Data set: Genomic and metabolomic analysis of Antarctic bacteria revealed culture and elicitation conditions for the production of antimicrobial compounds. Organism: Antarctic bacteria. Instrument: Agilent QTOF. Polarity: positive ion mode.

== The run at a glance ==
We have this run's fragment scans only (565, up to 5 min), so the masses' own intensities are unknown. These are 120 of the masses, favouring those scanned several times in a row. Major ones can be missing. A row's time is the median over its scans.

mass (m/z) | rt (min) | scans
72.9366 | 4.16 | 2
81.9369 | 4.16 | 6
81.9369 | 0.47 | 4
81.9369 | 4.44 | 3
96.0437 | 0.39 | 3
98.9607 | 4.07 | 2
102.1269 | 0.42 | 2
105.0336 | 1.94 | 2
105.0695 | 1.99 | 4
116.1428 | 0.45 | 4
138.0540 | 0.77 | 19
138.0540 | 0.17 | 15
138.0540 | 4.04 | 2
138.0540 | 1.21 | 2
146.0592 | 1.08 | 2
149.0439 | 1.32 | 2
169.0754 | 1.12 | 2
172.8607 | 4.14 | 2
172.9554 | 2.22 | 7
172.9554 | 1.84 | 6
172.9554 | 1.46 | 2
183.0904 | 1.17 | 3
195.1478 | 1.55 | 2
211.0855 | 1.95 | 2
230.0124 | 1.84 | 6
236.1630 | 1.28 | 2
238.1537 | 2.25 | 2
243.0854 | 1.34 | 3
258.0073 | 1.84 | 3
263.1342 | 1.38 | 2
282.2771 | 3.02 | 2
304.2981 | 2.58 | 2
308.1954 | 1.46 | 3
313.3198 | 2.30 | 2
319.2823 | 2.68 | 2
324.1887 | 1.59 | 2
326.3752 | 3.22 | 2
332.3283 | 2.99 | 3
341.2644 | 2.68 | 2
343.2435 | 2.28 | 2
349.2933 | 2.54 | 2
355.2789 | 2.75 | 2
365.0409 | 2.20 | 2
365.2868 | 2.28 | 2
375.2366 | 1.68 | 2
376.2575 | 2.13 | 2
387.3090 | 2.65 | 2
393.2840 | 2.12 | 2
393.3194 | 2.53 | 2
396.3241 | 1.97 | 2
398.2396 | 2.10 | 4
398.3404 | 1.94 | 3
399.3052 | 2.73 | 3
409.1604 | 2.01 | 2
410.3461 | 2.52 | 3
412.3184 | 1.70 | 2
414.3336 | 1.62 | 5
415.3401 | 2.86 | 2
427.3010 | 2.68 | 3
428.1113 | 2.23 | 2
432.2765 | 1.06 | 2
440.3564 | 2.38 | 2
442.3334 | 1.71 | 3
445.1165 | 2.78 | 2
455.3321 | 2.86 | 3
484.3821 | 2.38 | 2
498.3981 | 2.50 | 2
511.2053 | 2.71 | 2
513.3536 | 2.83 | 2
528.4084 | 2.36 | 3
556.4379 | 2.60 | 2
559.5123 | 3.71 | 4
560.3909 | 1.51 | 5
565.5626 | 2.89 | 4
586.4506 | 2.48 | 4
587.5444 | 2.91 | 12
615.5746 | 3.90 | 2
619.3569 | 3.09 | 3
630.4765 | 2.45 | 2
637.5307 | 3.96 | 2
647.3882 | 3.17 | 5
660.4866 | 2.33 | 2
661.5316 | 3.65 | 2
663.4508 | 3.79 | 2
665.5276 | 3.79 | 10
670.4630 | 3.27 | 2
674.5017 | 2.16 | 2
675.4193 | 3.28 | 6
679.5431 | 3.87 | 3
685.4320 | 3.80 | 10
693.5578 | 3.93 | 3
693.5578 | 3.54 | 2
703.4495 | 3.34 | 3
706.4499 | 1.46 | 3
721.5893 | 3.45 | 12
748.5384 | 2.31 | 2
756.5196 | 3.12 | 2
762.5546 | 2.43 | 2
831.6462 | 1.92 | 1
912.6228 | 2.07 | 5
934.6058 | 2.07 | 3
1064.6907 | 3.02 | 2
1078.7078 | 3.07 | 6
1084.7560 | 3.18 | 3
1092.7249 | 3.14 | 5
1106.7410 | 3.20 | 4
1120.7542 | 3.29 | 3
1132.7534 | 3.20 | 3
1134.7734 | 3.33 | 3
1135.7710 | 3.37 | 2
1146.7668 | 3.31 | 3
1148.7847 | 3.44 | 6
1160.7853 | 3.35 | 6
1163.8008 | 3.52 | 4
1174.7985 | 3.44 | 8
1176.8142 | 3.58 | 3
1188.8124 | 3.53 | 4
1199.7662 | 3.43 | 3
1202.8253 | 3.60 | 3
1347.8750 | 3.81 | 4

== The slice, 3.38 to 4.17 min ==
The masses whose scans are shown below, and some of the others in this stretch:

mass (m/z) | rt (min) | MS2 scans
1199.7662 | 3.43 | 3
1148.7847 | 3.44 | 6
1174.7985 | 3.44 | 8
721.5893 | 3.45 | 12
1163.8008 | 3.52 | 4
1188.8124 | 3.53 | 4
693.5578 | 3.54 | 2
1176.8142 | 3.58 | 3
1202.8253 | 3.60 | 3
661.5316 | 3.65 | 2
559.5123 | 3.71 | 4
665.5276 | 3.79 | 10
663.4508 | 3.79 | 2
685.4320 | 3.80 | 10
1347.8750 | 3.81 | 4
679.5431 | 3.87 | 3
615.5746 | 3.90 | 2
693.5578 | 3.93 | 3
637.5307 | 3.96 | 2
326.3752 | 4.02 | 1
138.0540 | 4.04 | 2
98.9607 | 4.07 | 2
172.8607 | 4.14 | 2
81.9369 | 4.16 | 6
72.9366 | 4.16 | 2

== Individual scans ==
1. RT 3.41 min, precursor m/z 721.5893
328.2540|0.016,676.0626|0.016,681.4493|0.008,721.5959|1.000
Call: Ion formula probably C51H77O2+. A better scan would help confirm this.

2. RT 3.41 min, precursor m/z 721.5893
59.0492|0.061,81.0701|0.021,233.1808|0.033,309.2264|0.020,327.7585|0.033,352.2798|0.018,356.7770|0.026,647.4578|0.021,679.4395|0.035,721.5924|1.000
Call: Ion formula probably C51H77O2+. A better scan would help confirm this.

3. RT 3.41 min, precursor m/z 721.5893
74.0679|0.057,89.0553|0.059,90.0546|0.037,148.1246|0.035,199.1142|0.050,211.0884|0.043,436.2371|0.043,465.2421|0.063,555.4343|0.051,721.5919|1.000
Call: Ion formula probably C51H77O2+. A better scan would help confirm this.

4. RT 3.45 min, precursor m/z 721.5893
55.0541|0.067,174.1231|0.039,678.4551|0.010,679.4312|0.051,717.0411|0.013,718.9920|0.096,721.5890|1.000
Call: Ion formula probably C51H77O2+. A better scan would help confirm this.

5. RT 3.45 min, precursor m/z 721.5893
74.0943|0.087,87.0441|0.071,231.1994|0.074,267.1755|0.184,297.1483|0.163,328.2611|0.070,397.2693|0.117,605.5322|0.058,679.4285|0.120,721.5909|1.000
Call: Ion formula probably C51H77O2+. A better scan would help confirm this.

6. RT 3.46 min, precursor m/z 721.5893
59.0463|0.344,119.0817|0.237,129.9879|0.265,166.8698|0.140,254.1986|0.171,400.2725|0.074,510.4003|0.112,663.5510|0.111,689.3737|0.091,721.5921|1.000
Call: Ion formula probably C51H77O2+. A better scan would help confirm this. Much of the strong signal is not assigned to this ion.

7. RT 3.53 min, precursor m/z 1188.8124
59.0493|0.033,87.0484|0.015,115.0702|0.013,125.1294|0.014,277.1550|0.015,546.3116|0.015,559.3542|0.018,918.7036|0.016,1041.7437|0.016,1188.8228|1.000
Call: Fragments with one fitting formula: 59.0493 C3H7O+. No confident formula. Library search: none.

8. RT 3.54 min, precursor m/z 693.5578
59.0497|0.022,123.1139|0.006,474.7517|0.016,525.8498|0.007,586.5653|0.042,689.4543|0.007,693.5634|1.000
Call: C40H78NaO7+; most likely C40H78O7 as [M+Na]+. No structure assigned. A better scan would help confirm this. Estimated probability 0.74.
Peak formulas, by exact mass: 59.0497: C3H7O+; 693.5634: C40H78NaO7+ precursor

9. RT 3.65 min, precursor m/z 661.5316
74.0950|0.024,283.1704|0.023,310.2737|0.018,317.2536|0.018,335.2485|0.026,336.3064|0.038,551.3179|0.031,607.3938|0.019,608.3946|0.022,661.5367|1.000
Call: Ion formula probably C39H74NaO6+. A better scan would help confirm this.

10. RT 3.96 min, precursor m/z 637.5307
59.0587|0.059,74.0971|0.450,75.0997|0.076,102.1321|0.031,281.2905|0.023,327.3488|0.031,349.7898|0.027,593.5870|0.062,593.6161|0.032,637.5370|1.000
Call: Fragments with one fitting formula: 74.0971 C4H12N+, 59.0587 C2H7N2+. No confident formula. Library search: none.

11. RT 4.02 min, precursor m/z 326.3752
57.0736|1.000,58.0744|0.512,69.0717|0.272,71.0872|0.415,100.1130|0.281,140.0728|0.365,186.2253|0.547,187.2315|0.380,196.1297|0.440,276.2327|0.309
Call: Ion formula probably C22H48N+. Much of the strong signal is not assigned to this ion.

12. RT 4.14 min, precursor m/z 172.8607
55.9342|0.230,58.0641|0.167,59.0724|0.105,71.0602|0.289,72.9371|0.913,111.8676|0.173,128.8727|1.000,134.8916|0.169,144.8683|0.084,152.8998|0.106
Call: Likely inorganic or metal-containing ion. Estimated probability 0.80.

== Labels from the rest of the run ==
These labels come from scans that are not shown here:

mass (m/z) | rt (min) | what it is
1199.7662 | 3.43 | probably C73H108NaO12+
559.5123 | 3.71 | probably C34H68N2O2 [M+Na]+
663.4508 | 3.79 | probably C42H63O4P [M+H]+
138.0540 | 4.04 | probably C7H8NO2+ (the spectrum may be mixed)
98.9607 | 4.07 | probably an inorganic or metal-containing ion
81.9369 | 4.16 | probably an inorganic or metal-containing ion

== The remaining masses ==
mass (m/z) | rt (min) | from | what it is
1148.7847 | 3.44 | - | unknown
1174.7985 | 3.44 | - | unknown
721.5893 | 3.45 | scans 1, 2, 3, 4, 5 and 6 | tentatively C51H77O2+
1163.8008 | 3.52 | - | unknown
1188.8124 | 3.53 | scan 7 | unknown
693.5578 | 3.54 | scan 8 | probably C40H78O7 [M+Na]+
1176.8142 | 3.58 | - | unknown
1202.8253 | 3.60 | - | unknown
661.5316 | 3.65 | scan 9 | tentatively C39H74NaO6+
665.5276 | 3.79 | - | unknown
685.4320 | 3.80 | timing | probably [M+Na]+ of the molecule that gives 663.4508 (C42H63O4P)
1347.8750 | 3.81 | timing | probably [2M+Na]+ of the molecule that gives 663.4508 (C42H63O4P)
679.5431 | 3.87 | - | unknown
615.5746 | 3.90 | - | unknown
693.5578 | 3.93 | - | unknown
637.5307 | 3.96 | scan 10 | unknown
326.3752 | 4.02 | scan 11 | tentatively C22H48N+ (the spectrum may be mixed)
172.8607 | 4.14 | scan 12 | probably an inorganic or metal-containing ion
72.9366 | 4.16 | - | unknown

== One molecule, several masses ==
- At 3.79 min, 3 masses probably come from one molecule, C42H63O4P: 663.4508 [M+H]+, 685.4320 [M+Na]+ and 1347.8750 [2M+Na]+.